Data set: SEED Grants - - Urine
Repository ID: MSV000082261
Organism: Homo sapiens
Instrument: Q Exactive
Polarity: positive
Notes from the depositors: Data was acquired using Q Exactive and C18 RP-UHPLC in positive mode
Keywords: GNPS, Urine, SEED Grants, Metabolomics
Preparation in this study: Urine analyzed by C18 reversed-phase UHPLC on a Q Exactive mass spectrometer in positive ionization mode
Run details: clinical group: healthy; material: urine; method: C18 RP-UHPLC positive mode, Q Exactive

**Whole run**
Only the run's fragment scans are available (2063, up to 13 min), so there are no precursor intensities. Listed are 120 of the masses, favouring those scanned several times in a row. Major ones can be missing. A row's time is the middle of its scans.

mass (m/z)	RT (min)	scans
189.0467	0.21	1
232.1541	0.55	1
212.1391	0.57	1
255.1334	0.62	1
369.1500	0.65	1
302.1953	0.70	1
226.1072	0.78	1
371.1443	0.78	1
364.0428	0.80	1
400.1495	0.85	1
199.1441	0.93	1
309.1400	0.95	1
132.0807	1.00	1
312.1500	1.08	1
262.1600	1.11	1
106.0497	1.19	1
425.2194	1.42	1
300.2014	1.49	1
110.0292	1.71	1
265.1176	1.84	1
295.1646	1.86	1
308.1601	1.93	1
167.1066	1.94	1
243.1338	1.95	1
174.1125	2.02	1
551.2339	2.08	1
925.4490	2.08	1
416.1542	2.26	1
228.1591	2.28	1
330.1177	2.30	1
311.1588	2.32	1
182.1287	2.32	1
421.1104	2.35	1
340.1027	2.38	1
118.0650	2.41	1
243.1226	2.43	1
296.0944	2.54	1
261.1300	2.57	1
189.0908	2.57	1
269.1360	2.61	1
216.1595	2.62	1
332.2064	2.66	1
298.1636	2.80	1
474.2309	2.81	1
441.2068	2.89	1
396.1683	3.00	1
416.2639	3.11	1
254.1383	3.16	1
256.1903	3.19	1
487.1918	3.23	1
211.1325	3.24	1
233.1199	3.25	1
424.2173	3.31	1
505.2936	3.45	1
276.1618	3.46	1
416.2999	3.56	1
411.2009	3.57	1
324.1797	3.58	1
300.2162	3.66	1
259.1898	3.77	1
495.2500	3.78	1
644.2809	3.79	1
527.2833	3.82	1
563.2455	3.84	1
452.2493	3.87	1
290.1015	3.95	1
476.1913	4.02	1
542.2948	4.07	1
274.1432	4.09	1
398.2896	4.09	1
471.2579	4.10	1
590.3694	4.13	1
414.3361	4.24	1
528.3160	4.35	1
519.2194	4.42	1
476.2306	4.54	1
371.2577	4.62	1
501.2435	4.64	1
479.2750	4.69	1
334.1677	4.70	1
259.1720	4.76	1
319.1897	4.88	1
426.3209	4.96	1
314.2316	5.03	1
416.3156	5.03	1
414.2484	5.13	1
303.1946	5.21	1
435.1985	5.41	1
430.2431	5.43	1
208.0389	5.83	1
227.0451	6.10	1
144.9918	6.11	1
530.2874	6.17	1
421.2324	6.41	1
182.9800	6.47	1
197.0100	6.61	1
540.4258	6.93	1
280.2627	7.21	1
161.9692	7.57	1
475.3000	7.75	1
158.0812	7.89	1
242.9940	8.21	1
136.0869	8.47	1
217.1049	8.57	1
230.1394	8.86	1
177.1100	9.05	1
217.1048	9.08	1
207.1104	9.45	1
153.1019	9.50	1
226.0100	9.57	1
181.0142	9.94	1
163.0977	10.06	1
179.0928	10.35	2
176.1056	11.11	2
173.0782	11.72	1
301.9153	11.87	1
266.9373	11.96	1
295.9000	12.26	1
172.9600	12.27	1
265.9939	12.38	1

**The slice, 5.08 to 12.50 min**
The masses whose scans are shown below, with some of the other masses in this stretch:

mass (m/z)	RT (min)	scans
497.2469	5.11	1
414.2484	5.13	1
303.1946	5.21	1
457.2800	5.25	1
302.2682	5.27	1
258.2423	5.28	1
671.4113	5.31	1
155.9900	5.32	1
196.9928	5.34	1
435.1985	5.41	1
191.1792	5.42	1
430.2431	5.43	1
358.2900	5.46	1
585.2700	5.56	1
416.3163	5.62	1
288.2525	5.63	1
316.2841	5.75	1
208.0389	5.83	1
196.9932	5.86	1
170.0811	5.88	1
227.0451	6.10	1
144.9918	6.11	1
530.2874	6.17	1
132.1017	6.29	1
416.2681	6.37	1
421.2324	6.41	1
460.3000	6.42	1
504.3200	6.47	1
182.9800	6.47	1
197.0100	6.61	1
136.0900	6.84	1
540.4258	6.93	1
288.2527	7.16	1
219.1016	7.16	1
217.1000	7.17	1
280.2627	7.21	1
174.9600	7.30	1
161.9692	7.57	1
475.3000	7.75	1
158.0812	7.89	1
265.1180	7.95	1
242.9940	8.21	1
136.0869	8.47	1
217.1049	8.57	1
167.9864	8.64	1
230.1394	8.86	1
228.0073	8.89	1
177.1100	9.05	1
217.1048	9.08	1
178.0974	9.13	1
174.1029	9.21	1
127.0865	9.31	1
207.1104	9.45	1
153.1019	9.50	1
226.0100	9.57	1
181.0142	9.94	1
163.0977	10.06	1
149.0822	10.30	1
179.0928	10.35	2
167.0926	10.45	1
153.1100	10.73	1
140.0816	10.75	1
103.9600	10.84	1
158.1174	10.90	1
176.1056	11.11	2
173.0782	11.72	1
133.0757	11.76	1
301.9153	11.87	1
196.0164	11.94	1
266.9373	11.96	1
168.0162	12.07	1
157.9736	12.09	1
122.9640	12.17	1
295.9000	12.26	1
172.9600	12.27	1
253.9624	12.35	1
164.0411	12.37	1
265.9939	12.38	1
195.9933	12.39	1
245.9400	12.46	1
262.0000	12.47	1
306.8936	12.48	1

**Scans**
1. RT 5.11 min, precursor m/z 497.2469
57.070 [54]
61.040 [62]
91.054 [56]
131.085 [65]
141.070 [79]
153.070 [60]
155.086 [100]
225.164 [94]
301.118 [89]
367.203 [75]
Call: Candidate ion formulas, none certain: C28H37N2O4S+, score 0.08. Small ions: 155.086 C12H11+, 141.070 C11H9+, 131.085 C10H11+, 91.054 C7H7+, 57.070 C4H9+. Possible markers: 91.054 (benzyl or tropylium).

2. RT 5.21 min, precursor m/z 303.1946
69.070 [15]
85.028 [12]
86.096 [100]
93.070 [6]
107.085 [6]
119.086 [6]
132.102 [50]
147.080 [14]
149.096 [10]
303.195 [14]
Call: Small ions: 149.096 C10H13O+, 119.086 C9H11+, 107.085 C8H11+, 93.070 C7H9+, 86.096 C5H12N+, 85.028 C4H5O2+, 69.070 C5H9+. Possible markers: 86.096 (leucine or isoleucine immonium).

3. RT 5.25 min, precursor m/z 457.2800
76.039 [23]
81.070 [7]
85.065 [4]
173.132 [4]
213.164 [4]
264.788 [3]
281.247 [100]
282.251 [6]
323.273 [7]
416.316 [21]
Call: Best ion formula, uncertain: C24H41O8+.
Fragment ions: 81.070 C6H9+; 213.164 C16H21+; 281.247 C18H33O2+ (C6H8O6 lost)

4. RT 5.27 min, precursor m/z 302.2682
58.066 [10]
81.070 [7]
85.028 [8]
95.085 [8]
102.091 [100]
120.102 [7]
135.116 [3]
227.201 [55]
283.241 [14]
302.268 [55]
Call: The ion is C17H36NO3+.
Structure candidates for C17H35NO3 [M+H]+, most likely first: 2-[2-hydroxyethyl(methyl)amino]ethyl dodecanoate, CCCCCCCCCCCC(=O)OCCN(C)CCO (0.08); N-(2-hydroxyethyl)-N-(2-hydroxypropyl)dodecanamide, CCCCCCCCCCCC(=O)N(CCO)CC(C)O (0.03); other (0.89)
Fragment ions: 58.066 C3H8N+; 81.070 C6H9+; 85.028 C4H5O2+; 95.085 C7H11+; 102.091 C5H12NO+; 120.102 C5H14NO2+ (C12H22O lost); 227.201 C14H27O2+ (C3H9NO lost); 302.268 C17H36NO3+ precursor

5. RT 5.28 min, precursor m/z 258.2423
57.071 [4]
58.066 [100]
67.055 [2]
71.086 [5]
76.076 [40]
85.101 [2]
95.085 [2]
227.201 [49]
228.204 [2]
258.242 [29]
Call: Ion C15H32NO2+, likely [M+H]+ of C15H31NO2; structure open.
Fragment ions: 57.071 C4H9+; 58.066 C3H8N+; 71.086 C5H11+ (C10H21NO2 lost); 76.076 C3H10NO+ (C12H22O lost); 227.201 C14H27O2+ (CH5N lost); 258.242 C15H32NO2+ precursor

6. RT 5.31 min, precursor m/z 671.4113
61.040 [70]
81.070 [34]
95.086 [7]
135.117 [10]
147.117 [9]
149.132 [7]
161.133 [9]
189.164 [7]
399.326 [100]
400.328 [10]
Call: Candidate ion formulas, none certain: C34H59N2O11+, score 0.13. Small ions: 161.133 C12H17+, 149.132 C11H17+, 147.117 C11H15+, 135.117 C10H15+, 95.086 C7H11+, 81.070 C6H9+.

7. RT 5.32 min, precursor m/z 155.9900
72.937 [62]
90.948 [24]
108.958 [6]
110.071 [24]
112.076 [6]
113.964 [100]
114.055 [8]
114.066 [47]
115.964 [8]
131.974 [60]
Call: Reads as inorganic or metal-containing ion.

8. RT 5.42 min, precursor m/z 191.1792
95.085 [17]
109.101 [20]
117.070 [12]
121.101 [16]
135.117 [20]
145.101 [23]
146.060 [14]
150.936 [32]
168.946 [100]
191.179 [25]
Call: Best ion formula, uncertain: C14H23+. Much of the strong signal is not assigned to this ion.

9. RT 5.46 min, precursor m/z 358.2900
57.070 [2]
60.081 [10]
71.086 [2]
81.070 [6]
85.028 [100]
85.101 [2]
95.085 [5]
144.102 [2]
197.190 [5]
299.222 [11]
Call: Small ions: 85.028 C4H5O2+, 81.070 C6H9+, 60.081 C3H10N+. Possible markers: 85.028 (the acylcarnitine marker).

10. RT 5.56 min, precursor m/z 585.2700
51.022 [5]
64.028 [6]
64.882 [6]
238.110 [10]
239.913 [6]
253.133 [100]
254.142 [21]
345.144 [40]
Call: Ion C33H37N4O6+, likely [M+H]+ of C33H36N4O6; structure open.
Structure candidates for C33H36N4O6 [M+H]+, most likely first: C=CC1=C(C)C(=Cc2[nH]c(Cc3[nH]c(C=C4NC(=O)C(C)=C4CCC(=O)O)c(CCC(=O)O)c3C)c(C)c2C=C)NC1=O (0.14); C=CC1=C(C)C(=O)NC1=Cc1[nH]c(Cc2[nH]c(C=C3NC(=O)C(C)=C3CCC(=O)O)c(CCC(=O)O)c2C)c(C=C)c1C (0.07); C=C=c1c(C)c(O)[nH]c1=Cc1[nH]c(Cc2[nH]c(C=c3[nH]c(O)c(C)c3=CCC(=O)O)c(CCC(=O)O)c2C)c(C)c1C=C (0.04); other (0.75)
Fragment ions: 51.022 C4H3+; 253.133 C16H17N2O+; 254.142 C16H18N2O+•; 345.144 C18H21N2O5+

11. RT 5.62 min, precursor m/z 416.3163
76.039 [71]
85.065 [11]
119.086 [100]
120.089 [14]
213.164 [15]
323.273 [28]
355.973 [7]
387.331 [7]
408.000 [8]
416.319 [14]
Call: Likely Glycolithocholic acid, CC(CCC(=O)NCC(=O)O)C1CCC2C3CCC4CC(O)CCC4(C)C3CCC12C (C26H43NO4, [M+H-H2O]+).
Structure candidates for C26H43NO4 [M+H-H2O]+, most likely first: Glycolithocholic acid, CC(CCC(=O)NCC(=O)O)C1CCC2C3CCC4CC(O)CCC4(C)C3CCC12C (0.82); other (0.18)
Fragment ions: 76.039 C2H6NO2+; 85.065 C5H9O+; 119.086 C9H11+; 213.164 C16H21+; 323.273 C24H35+ (C2H7NO3 lost); 416.319 C26H42NO3+ precursor

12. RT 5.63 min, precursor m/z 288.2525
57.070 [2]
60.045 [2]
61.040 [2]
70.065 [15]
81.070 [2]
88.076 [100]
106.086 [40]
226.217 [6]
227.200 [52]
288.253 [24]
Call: [M+H]+, C16H33NO3, CCCCCCCCCCCC(=O)N(CCO)CCO, Lauryl diethanolamide [level 2] The spectrum does not place double bonds or branches.
Fragment ions: 70.065 C4H8N+; 81.070 C6H9+; 88.076 C4H10NO+; 106.086 C4H12NO2+ (C12H22O lost); 227.200 C14H27O2+ (C2H7NO lost); 288.253 C16H34NO3+ precursor

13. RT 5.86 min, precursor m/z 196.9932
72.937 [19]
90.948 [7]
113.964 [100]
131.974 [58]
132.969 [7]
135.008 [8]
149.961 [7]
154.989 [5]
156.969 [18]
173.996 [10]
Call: Reads as inorganic or metal-containing ion.

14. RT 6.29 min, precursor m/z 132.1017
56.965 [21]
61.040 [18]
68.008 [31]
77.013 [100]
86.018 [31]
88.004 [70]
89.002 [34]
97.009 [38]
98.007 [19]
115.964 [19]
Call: Ion C6H14NO2+, likely [M+H]+ of C6H13NO2; structure open. Much of the strong signal is not assigned to this ion.

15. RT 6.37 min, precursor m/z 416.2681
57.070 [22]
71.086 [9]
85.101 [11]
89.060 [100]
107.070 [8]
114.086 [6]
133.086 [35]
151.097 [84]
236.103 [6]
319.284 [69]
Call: Tentatively 2-[2-(2-dodecoxyethoxy)ethoxy]ethyl hydrogen sulfate, CCCCCCCCCCCCOCCOCCOCCOS(=O)(=O)O or a related isomer (C18H38O7S, [M+NH4]+).
Fragment ions: 57.070 C4H9+; 71.086 C5H11+; 85.101 C6H13+; 89.060 C4H9O2+; 107.070 C4H11O3+; 133.086 C6H13O3+; 151.097 C6H15O4+; 319.284 C18H39O4+ (H3NO3S lost)

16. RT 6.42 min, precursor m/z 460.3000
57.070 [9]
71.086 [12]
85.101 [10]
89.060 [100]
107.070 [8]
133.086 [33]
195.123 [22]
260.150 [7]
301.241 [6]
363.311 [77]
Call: Small ions: 133.086 C6H13O3+, 107.070 C4H11O3+, 89.060 C4H9O2+, 85.101 C6H13+, 71.086 C5H11+, 57.070 C4H9+. Possible markers: 133.086 (polyethylene glycol unit), 89.060 (polyethylene glycol unit).

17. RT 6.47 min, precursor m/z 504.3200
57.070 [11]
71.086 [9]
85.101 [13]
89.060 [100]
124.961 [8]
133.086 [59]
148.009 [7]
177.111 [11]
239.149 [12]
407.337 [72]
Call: Likely C12-alkyl-5-ethoxy-sulfate, CCCCCCCCCCCCOCCOCCOCCOCCOCCOS(=O)(=O)O or a close isomer (C22H46O9S, [M+NH4]+).
Fragment ions: 57.070 C4H9+; 71.086 C5H11+; 85.101 C6H13+; 89.060 C4H9O2+; 133.086 C6H13O3+; 177.111 C8H17O4+; 239.149 C10H23O6+; 407.337 C22H47O6+ (H3NO3S lost)

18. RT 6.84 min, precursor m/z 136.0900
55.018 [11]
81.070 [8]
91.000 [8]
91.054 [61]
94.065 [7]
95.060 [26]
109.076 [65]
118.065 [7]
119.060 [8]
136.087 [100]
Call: Small ions: 91.054 C7H7+, 81.070 C6H9+. Possible markers: 91.054 (benzyl or tropylium).

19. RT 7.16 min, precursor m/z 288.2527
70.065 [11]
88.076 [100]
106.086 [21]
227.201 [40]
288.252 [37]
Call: Tentatively Lauryl diethanolamide, CCCCCCCCCCCC(=O)N(CCO)CCO or a related isomer (C16H33NO3, [M+H]+).
Fragment ions: 70.065 C4H8N+; 88.076 C4H10NO+; 106.086 C4H12NO2+ (C12H22O lost); 227.201 C14H27O2+ (C2H7NO lost); 288.252 C16H34NO3+ precursor

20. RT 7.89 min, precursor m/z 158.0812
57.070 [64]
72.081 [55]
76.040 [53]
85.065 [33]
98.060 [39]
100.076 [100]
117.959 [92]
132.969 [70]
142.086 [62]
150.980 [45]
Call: Ion C7H12NO3+, likely [M+H]+ of C7H11NO3; structure open.

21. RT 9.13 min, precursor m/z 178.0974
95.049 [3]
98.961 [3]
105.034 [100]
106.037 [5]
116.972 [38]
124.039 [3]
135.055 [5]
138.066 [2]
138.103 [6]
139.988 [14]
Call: Best ion formula, uncertain: C9H12N3O+.
Fragment ions: 105.034 C7H5O+ (C2H7N3 lost); 135.055 C7H7N2O+ (C2H5N lost)

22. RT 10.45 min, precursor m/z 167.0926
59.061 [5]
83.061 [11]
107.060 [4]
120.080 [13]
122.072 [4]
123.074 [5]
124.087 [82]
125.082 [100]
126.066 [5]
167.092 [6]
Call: Ion C7H11N4O+, likely [M+H]+ of C7H10N4O; structure open.
Structure candidates for C7H10N4O [M+H]+, most likely first: N-(2-amino-6-methylpyrimidin-4-yl)acetamide, CC(=O)Nc1cc(C)nc(N)n1 (0.29); CC(=O)Nc1nc(C)nc(C)n1 (in silico) (0.05); other (0.66)
Fragment ions: 59.061 C2H7N2+ (C5H4N2O lost); 83.061 C4H7N2+ (C3H4N2O lost); 107.060 C6H7N2+ (CH4N2O lost); 122.072 C6H8N3+ (CH3NO lost); 124.087 C6H10N3+ (HNCO lost); 125.082 C5H9N4+ (C2H2O lost); 126.066 C5H8N3O+ (C2H3N lost); 167.092 C7H11N4O+ precursor

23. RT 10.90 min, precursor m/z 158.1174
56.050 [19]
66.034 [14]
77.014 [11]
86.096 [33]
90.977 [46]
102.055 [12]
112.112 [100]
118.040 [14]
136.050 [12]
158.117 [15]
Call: Ion C8H16NO2+, likely [M+H]+ of C8H15NO2; structure open.
Structure candidates for C8H15NO2 [M+H]+, most likely first: 2-(ethenylamino)-4-methylpentanoic acid, C=CNC(CC(C)C)C(=O)O (0.13); 2-methyl-4-(2-methylpropyl)-1,3-oxazolidin-5-one, CC(C)CC1NC(C)OC1=O (0.12); other (0.75)
Fragment ions: 56.050 C3H6N+ (C5H10O2 lost); 66.034 C4H4N+; 86.096 C5H12N+ (C3H4O2 lost); 102.055 C4H8NO2+ (C4H8 lost); 112.112 C7H14N+ (CH2O2 lost); 158.117 C8H16NO2+ precursor

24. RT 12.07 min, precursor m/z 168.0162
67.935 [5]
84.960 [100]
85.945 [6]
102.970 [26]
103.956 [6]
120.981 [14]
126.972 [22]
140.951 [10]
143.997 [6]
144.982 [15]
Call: Reads as inorganic or metal-containing ion.

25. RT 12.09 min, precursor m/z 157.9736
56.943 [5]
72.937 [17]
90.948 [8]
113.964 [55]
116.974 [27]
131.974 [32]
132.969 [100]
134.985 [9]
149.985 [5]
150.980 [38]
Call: Reads as inorganic or metal-containing ion.

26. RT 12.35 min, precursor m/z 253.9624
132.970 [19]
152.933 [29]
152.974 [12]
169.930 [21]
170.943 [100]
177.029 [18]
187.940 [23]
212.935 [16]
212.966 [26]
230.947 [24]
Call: Reads as inorganic or metal-containing ion.

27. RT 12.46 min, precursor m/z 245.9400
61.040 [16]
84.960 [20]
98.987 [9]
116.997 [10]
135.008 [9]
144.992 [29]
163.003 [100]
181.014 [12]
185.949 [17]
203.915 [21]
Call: Probably not a sample metabolite as such: calcium adduct ion, CaC2H3N2O8Na+.

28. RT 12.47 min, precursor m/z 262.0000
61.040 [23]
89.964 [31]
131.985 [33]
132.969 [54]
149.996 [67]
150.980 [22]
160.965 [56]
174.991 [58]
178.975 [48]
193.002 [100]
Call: Probably not a sample metabolite as such: iron adduct ion, FeC5H10N4O5+.

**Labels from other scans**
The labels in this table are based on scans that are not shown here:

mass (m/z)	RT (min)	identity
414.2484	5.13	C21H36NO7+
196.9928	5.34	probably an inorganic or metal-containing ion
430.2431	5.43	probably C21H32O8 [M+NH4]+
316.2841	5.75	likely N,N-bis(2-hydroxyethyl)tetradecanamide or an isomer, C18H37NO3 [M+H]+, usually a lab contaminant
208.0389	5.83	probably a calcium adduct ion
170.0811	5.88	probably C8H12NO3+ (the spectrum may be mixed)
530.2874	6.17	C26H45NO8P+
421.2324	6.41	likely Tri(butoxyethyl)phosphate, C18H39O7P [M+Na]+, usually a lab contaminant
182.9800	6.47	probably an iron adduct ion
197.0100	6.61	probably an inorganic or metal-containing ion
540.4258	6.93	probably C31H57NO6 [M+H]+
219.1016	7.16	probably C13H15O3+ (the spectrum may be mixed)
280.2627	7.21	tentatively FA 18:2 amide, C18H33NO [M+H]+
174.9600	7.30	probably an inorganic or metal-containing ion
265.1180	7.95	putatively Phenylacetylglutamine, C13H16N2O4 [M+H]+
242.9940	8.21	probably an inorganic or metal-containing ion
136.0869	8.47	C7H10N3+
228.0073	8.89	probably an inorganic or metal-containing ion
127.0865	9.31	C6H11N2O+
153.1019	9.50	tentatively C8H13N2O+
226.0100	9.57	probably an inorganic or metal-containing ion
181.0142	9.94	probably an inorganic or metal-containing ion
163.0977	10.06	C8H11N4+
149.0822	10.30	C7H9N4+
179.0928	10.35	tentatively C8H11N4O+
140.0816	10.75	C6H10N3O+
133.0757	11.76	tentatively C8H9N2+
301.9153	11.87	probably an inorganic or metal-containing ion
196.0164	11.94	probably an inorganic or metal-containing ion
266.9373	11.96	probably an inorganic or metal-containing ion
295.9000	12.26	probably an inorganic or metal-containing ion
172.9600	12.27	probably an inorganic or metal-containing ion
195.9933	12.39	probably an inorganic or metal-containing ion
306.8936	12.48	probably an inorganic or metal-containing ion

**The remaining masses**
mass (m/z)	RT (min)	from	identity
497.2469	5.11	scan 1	unknown
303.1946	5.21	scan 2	unknown
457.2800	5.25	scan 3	tentatively C24H41O8+
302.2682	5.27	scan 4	C17H36NO3+
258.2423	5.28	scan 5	probably C15H31NO2 [M+H]+
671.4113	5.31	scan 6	unknown
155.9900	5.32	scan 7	probably an inorganic or metal-containing ion
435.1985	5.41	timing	probably [M+Na]+ of the molecule that gives 430.2431 (C21H32O8)
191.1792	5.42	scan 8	tentatively C14H23+ (the spectrum may be mixed)
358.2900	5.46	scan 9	unknown
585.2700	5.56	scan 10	probably C33H36N4O6 [M+H]+
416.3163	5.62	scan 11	likely Glycolithocholic acid, C26H43NO4 [M+H-H2O]+
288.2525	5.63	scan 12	putatively Lauryl diethanolamide or an isomer, C16H33NO3 [M+H]+, usually a lab contaminant
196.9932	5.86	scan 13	probably an inorganic or metal-containing ion
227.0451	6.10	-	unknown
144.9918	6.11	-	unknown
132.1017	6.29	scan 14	probably C6H13NO2 [M+H]+ (the spectrum may be mixed)
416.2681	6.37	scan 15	tentatively 2-[2-(2-dodecoxyethoxy)ethoxy]ethyl hydrogen sulfate or an isomer, C18H38O7S [M+NH4]+, usually a lab contaminant
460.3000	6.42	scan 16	unknown
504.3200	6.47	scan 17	likely C12-alkyl-5-ethoxy-sulfate or an isomer, C22H46O9S [M+NH4]+, usually a lab contaminant
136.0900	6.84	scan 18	unknown
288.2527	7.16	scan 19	tentatively Lauryl diethanolamide or an isomer, C16H33NO3 [M+H]+, usually a lab contaminant
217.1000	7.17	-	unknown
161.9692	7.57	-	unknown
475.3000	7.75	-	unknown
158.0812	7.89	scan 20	probably C7H11NO3 [M+H]+
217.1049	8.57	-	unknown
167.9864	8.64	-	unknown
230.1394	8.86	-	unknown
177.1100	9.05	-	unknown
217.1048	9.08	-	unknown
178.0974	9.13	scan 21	tentatively C9H12N3O+
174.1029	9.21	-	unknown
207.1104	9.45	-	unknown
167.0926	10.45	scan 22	probably C7H10N4O [M+H]+
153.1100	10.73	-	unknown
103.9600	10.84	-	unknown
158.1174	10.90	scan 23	probably C8H15NO2 [M+H]+
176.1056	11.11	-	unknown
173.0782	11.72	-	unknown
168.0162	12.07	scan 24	probably an inorganic or metal-containing ion
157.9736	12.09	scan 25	probably an inorganic or metal-containing ion
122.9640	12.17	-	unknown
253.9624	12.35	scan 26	probably an inorganic or metal-containing ion
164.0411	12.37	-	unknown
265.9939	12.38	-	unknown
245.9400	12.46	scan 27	probably a calcium adduct ion
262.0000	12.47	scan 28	probably an iron adduct ion

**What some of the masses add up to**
- At 5.43 min, 2 masses probably come from one molecule, C21H32O8: 430.2431 [M+NH4]+ and 435.1985 [M+Na]+.